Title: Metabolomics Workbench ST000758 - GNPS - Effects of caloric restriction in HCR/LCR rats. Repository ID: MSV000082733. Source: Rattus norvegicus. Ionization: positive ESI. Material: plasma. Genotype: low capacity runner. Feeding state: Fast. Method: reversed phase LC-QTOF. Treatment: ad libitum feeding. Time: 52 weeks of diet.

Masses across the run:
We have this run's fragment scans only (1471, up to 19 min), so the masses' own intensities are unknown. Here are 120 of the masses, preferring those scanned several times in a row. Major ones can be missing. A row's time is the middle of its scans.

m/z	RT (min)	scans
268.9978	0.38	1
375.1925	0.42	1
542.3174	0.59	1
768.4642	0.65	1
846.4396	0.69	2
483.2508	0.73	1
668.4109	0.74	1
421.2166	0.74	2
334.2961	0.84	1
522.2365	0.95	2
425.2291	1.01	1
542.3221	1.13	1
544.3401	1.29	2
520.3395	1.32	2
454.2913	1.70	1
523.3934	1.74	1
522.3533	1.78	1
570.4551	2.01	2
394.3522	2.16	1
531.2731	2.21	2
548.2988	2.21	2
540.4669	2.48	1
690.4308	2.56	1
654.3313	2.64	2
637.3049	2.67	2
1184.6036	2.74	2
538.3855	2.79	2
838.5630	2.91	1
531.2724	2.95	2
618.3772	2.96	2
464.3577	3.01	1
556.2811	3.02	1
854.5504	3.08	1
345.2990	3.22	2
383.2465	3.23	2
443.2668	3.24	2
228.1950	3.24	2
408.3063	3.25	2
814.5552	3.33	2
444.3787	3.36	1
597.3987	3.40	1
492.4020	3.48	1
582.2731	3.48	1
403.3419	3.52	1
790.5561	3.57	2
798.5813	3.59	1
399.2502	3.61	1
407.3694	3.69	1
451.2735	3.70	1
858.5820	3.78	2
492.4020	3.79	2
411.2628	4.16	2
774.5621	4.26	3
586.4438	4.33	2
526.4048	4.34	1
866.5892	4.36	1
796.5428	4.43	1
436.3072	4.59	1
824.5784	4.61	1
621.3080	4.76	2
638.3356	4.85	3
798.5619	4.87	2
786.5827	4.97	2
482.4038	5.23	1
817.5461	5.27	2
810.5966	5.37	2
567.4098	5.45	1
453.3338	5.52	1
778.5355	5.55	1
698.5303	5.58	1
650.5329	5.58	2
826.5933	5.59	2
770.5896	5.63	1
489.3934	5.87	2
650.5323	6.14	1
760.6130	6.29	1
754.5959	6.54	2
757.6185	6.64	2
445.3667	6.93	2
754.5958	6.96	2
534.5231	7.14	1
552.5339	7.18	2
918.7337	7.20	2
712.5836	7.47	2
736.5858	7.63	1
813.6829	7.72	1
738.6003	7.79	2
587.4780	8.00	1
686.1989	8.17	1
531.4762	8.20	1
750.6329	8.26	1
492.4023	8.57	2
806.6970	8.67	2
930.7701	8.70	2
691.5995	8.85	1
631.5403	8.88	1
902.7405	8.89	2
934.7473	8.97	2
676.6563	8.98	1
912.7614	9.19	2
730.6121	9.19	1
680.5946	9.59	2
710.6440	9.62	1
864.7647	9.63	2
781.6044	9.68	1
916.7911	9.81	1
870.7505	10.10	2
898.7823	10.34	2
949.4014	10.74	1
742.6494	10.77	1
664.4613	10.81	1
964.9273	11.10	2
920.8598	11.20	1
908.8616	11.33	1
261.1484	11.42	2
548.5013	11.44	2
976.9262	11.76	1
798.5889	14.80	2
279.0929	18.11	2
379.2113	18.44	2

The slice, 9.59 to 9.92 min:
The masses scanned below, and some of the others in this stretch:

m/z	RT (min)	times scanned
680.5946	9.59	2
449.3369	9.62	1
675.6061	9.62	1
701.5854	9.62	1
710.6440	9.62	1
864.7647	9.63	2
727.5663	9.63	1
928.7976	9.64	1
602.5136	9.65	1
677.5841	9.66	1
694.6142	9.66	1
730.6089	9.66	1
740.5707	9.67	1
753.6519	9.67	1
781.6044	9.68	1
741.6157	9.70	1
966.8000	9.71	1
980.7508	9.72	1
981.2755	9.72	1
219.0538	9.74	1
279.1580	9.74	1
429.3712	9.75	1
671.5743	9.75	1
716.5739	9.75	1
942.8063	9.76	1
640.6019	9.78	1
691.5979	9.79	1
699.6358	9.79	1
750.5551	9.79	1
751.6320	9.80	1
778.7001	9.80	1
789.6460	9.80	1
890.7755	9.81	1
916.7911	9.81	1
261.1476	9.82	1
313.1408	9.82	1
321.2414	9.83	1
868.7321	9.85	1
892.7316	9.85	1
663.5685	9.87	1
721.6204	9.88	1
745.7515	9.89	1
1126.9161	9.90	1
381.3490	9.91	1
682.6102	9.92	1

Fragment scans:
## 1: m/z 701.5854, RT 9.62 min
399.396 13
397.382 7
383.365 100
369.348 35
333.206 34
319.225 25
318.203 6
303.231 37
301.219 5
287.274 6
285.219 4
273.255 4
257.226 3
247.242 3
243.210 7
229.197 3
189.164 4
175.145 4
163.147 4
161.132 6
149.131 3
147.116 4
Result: Ion formula probably C48H77O3+. This ion alone may not settle the call. (p = 0.52).
Fragment ions: 399.396: C29H51+ | 397.382: C29H49+ | 383.365: C28H47+ | 319.225: C20H31O3+ | 303.231: C20H31O2+ | 287.274: C21H35+ | 243.210: C18H27+ | 189.164: C14H21+ | 161.132: C12H17+ | 147.116: C11H15+

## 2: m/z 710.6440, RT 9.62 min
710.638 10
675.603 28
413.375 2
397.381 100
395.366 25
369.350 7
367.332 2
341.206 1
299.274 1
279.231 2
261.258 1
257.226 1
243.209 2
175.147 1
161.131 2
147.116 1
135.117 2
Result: C47H84NO3+; most likely C47H80O3 as [M+NH4]+. No structure assigned. (p = 0.97).
Fragment ions: 710.638: C47H84NO3+ precursor | 675.603: C47H79O2+ (loss of H2O + NH3) | 397.381: C29H49+ | 395.366: C29H47+ | 369.350: C27H45+
Possible structures for C47H80O3 [M+NH4]+ (probability): CCC=CCC=CCC=CCCCCCCCC(=O)OC1(O)CCCC2CCC3C4CCC(C(C)CCC(CC)C(C)C)C4(C)CCC3C21C: 7% | CCCCCC=CC=CC(O)CCCCCCCC(=O)OC1CCC2(C)C(=CCC3C2CCC2(C)C(C(C)CCC(CC)C(C)C)CCC32)C1 (in silico): 6% | CCCCCC(O)C=CC=CCCCCCCCC(=O)OC1CCC2(C)C(=CCC3C2CCC2(C)C(C(C)CCC(CC)C(C)C)CCC32)C1 (in silico): 5% | CCCCCC1OC1CC=CCCCCCCCC(=O)OC1CCC2(C)C(=CCC3C2CCC2(C)C(C(C)CCC(CC)C(C)C)CCC32)C1 (in silico): 4% | none of these: 78%

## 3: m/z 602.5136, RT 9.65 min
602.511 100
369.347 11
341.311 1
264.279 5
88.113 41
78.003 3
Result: Ion formula probably C38H68NO4+. A better scan would help confirm this.

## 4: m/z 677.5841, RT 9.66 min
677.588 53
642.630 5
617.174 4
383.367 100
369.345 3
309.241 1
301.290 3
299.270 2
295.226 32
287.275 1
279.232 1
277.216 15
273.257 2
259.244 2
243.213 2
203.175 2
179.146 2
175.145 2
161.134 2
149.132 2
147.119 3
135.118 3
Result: C46H77O3+; most likely C46H76O3 as [M+H]+. No structure assigned. (p = 0.98).
Fragment ions: 677.588: C46H77O3+ precursor | 383.367: C28H47+ | 295.226: C18H31O3+ | 277.216: C18H29O2+
Possible structures for C46H76O3 [M+H]+ (probability): CCCCCc1oc(CCCCCCC(=O)OC2CCC3(C)C(=CCC4C3CCC3(C)C(C(C)CCCCC(C)C)CCC43)C2)c(C)c1C (in silico): 7% | CCCCCC(=O)C=CC=CCCCCCCCC(=O)OC1CCC2(C)C(=CCC3C2CCC2(C)C(C(C)CCCCC(C)C)CCC32)C1 (in silico): 3% | none of these: 90%

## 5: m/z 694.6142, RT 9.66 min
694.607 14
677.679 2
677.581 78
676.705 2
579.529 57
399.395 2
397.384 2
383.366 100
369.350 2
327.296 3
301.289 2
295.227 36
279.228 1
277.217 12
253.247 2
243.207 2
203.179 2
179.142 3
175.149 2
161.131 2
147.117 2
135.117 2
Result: Elutes with scan 4, and together they fit one molecule, C46H76O3, as [M+H]+ there and [M+NH4]+ here. That would make the ion C46H80NO3+.
Fragment ions: 694.607: C46H80NO3+ precursor | 383.366: C28H47+ | 295.227: C18H31O3+ | 277.217: C18H29O2+
Possible structures for C46H76O3 [M+NH4]+ (probability): CCCCCc1oc(CCCCCCC(=O)OC2CCC3(C)C(=CCC4C3CCC3(C)C(C(C)CCCCC(C)C)CCC43)C2)c(C)c1C (in silico): 11% | CCCCCCc1cc(C)c(CCCCCCC(=O)OC2CCC3(C)C(=CCC4C3CCC3(C)C(C(C)CCCCC(C)C)CCC43)C2)o1 (in silico): 4% | none of these: 85%

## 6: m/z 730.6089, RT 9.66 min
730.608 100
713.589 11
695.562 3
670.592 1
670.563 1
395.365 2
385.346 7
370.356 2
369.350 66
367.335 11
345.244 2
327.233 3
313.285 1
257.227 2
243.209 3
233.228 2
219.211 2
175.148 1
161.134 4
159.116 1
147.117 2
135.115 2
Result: Probably CE 22:6;O, C49H76O3, as [M+NH4]+. (p = 0.79).
Fragment ions: 730.608: C49H80NO3+ precursor | 713.589: C49H77O3+ (loss of NH3) | 385.346: C27H45O+ | 369.350: C27H45+ | 367.335: C27H43+ | 327.233: C22H31O2+ | 243.209: C18H27+ | 161.134: C12H17+

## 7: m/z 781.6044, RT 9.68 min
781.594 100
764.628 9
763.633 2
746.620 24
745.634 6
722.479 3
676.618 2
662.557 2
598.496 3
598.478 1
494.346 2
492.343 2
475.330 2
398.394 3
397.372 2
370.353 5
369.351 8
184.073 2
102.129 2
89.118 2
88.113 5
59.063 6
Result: Mass differences fit HCl to 745.634. Low-mass fragments fit 88.113 C5H14N+.

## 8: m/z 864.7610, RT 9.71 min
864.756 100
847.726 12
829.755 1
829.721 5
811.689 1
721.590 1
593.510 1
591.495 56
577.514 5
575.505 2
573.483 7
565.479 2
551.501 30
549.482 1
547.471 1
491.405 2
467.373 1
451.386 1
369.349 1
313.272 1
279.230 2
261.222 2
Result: The ion is best explained as C53H102NO7+.
Fragment ions: 864.756: C53H102NO7+ precursor | 591.495: C37H67O5+ | 551.501: C35H67O4+ | 261.222: C18H29O+

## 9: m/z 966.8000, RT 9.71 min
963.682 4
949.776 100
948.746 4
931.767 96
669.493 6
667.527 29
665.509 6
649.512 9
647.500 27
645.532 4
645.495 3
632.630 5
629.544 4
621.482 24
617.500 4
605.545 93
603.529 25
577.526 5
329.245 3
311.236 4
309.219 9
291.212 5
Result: Ion formula probably C59H109NNaO7+. This ion alone may not settle the call. (p = 0.73).
Fragment ions: 949.776: C59H106NaO7+ (loss of NH3) | 667.527: C41H72NaO5+ | 665.509: C41H70NaO5+ | 649.512: C41H70NaO4+ | 621.482: C39H66NaO4+ | 605.545: C37H74NaO4+ | 603.529: C37H72NaO4+ | 291.212: C22H27+

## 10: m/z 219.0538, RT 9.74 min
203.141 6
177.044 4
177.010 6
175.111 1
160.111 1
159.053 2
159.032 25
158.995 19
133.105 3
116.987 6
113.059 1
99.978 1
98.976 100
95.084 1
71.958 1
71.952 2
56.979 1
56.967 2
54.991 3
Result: Likely metal adduct ion. (p = 0.60)

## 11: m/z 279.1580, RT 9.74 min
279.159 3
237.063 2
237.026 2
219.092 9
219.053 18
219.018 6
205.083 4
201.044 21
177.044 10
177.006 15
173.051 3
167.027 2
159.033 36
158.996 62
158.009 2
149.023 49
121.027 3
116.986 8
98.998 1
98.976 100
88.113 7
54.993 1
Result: Probably not a sample metabolite as such: calcium adduct ion, CaC10H27N2O4+. (p = 0.73)

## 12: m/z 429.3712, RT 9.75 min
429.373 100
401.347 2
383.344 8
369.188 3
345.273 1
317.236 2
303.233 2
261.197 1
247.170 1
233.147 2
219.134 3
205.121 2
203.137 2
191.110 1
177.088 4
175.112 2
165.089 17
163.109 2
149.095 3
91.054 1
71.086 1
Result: Ion formula probably C29H49O2+.

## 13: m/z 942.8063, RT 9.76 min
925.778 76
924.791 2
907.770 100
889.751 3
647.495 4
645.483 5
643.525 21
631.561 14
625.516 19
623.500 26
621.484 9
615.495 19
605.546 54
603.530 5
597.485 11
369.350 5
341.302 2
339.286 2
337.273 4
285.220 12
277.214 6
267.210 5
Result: Ion formula probably C59H108NO7+.
Fragment ions: 907.770: C59H103O6+ (loss of H2O + NH3) | 625.516: C41H69O4+ | 615.495: C39H67O5+ | 605.546: C39H73O4+ | 597.485: C39H65O4+ | 369.350: C27H45+ | 285.220: C20H29O+ | 277.214: C18H29O2+ | 267.210: C20H27+

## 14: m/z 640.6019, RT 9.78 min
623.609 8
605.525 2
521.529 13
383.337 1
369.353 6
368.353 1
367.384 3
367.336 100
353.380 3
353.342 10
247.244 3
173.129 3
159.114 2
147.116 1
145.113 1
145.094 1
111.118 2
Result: Ion formula C43H78NO2+; adduct and structure open. (p = 1.00).
Fragment ions: 521.529: C35H69O2+ | 369.353: C27H45+ | 367.336: C27H43+ | 353.342: C23H45O2+

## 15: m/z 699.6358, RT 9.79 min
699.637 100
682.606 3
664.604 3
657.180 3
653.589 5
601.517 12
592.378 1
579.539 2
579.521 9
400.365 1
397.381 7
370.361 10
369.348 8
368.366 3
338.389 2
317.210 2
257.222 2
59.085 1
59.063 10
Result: Ion formula probably C45H83N2O3+. This ion alone may not settle the call. (p = 0.67).
Fragment ions: 699.637: C45H83N2O3+ precursor | 664.604: C45H78NO2+ (loss of H2O + NH3) | 653.589: C44H77O3+ (loss of CH6N2) | 579.539: C40H69NO+• | 370.361: C27H46+• | 369.348: C22H45N2O2+ | 317.210: C20H29O3+ | 257.222: C14H29N2O2+ | 59.085: C4H11+

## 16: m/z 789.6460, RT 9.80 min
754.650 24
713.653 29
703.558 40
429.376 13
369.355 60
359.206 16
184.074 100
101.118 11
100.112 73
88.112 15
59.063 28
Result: Low-mass fragments fit 100.112 C6H14N+, 88.112 C5H14N+.

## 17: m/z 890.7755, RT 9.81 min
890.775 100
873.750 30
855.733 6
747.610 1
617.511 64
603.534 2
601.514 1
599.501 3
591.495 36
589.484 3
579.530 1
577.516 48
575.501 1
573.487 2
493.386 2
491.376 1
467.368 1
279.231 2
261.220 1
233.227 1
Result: Ion formula probably C55H104NO7+.
Fragment ions: 890.775: C55H104NO7+ precursor | 873.750: C55H101O7+ (loss of NH3) | 617.511: C39H69O5+ | 591.495: C37H67O5+ | 577.516: C37H69O4+

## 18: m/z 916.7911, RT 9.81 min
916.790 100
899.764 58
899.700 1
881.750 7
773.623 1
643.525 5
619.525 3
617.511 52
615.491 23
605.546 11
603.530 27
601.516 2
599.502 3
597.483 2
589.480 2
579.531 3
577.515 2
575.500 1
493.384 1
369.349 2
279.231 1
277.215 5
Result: Ion formula probably C57H106NO7+.
Fragment ions: 916.790: C57H106NO7+ precursor | 899.764: C57H103O7+ (loss of NH3) | 643.525: C41H71O5+ | 619.525: C39H71O5+ | 617.511: C39H69O5+ | 605.546: C39H73O4+ | 603.530: C39H71O4+ | 599.502: C39H67O4+ | 579.531: C37H71O4+ | 277.215: C18H29O2+

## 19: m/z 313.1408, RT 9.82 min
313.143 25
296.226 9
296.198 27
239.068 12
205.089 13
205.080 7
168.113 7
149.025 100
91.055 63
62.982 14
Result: Ion formula probably C19H21O4+. A better scan would help confirm this.

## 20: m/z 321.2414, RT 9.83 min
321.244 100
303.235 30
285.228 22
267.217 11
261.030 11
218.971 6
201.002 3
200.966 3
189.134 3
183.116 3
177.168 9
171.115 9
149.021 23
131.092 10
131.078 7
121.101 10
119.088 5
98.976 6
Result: Ion formula C20H33O3+; adduct and structure open.

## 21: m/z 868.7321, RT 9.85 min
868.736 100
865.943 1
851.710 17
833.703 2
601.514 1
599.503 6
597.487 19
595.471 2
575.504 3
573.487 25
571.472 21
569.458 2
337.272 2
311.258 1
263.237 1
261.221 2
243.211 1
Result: Level 3: TG 52:6 | C55H94O6 | [M+NH4]+. Sum composition; the individual chains are not resolved.
Fragment ions: 868.736: C55H98NO6+ precursor | 851.710: C55H95O6+ (loss of NH3) | 833.703: C55H93O5+ (loss of H2O + NH3) | 599.503: C39H67O4+ | 597.487: C39H65O4+ | 595.471: C39H63O4+ | 575.504: C37H67O4+ | 573.487: C37H65O4+ | 571.472: C37H63O4+ | 569.458: C37H61O4+ | 337.272: C21H37O3+ | 311.258: C19H35O3+ | 261.221: C18H29O+

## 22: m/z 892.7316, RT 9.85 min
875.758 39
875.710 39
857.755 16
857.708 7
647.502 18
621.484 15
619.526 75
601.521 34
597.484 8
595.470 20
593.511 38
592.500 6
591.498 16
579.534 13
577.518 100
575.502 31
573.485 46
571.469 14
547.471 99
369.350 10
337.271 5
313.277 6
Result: Lipid: TG 54:8 (C57H94O6, [M+NH4]+).
Fragment ions: 875.710: C57H95O6+ (loss of NH3) | 857.708: C57H93O5+ (loss of H2O + NH3) | 647.502: C43H67O4+ | 621.484: C41H65O4+ | 619.526: C39H71O5+ | 601.521: C39H69O4+ | 597.484: C39H65O4+ | 595.470: C39H63O4+ | 593.511: C37H69O5+ | 591.498: C37H67O5+ | 579.534: C37H71O4+ | 577.518: C37H69O4+ | 575.502: C37H67O4+ | 573.485: C37H65O4+ | 571.469: C37H63O4+ | 547.471: C35H63O4+ | 369.350: C27H45+

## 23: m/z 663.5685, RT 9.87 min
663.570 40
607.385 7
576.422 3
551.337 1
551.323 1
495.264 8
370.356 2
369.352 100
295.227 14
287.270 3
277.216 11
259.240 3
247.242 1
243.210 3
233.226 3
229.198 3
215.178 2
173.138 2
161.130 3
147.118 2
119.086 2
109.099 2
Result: C45H75O3+; most likely C45H74O3 as [M+H]+. No structure assigned. (p = 0.97).
Fragment ions: 663.570: C45H75O3+ precursor | 369.352: C27H45+ | 295.227: C18H31O3+ | 277.216: C18H29O2+
Possible structures for C45H74O3 [M+H]+ (probability): CCCCCc1oc(CCCCCCC(=O)OC2CCC3(C)C(=CCC4C3CCC3(C)C(C(C)CCCC(C)C)CCC43)C2)c(C)c1C: 14% | none of these: 86%

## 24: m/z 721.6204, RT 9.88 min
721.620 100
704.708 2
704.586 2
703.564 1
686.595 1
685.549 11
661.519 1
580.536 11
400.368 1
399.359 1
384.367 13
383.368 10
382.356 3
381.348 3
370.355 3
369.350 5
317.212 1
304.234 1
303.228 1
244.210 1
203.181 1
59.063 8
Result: Ion formula probably C47H81N2O3+. This ion alone may not settle the call.

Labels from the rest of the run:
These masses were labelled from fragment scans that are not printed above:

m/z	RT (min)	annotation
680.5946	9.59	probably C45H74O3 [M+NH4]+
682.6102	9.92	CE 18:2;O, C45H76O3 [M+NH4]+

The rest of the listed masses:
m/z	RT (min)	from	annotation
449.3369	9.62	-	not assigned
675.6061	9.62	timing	probably [M+H-H2O]+ of the molecule that gives 710.6440 (C47H80O3)
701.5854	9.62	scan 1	tentatively C48H77O3+
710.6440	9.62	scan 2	probably C47H80O3 [M+NH4]+
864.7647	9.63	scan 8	C53H102NO7+
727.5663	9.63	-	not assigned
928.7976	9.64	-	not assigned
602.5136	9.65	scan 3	tentatively C38H68NO4+
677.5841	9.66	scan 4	probably C46H76O3 [M+H]+
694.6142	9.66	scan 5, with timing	probably [M+NH4]+ of the molecule that gives 677.5841 (C46H76O3)
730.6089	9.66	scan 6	likely CE 22:6;O, C49H76O3 [M+NH4]+
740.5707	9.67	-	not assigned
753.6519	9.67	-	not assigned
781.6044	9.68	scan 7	not assigned
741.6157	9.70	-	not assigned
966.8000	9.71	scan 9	tentatively C59H109NNaO7+
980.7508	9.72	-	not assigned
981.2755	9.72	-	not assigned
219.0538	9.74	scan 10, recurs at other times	probably a metal adduct ion (perhaps background, or a peak's tail)
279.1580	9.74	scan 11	probably a calcium adduct ion
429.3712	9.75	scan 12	tentatively C29H49O2+
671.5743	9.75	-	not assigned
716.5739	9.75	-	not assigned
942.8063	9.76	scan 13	tentatively C59H108NO7+
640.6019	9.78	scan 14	C43H78NO2+
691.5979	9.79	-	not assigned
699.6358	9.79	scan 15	tentatively C45H83N2O3+
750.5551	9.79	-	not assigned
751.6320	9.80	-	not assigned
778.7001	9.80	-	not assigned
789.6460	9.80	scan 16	not assigned
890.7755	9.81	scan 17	tentatively C55H104NO7+
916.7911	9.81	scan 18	tentatively C57H106NO7+
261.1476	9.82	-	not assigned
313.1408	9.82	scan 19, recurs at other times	tentatively C19H21O4+ (perhaps background, or a peak's tail)
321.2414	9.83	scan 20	probably C20H33O3+
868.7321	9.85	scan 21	TG 52:6, C55H94O6 [M+NH4]+
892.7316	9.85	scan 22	TG 54:8, C57H94O6 [M+NH4]+
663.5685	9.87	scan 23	probably C45H74O3 [M+H]+
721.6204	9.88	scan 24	tentatively C47H81N2O3+
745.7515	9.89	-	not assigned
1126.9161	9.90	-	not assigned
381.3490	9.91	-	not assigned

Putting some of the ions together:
- At 9.62 min, 2 masses probably come from one molecule, C47H80O3: 710.6440 [M+NH4]+ and 675.6061 [M+H-H2O]+.
- At 9.66 min, 2 masses probably come from one molecule, C46H76O3: 677.5841 [M+H]+ and 694.6142 [M+NH4]+.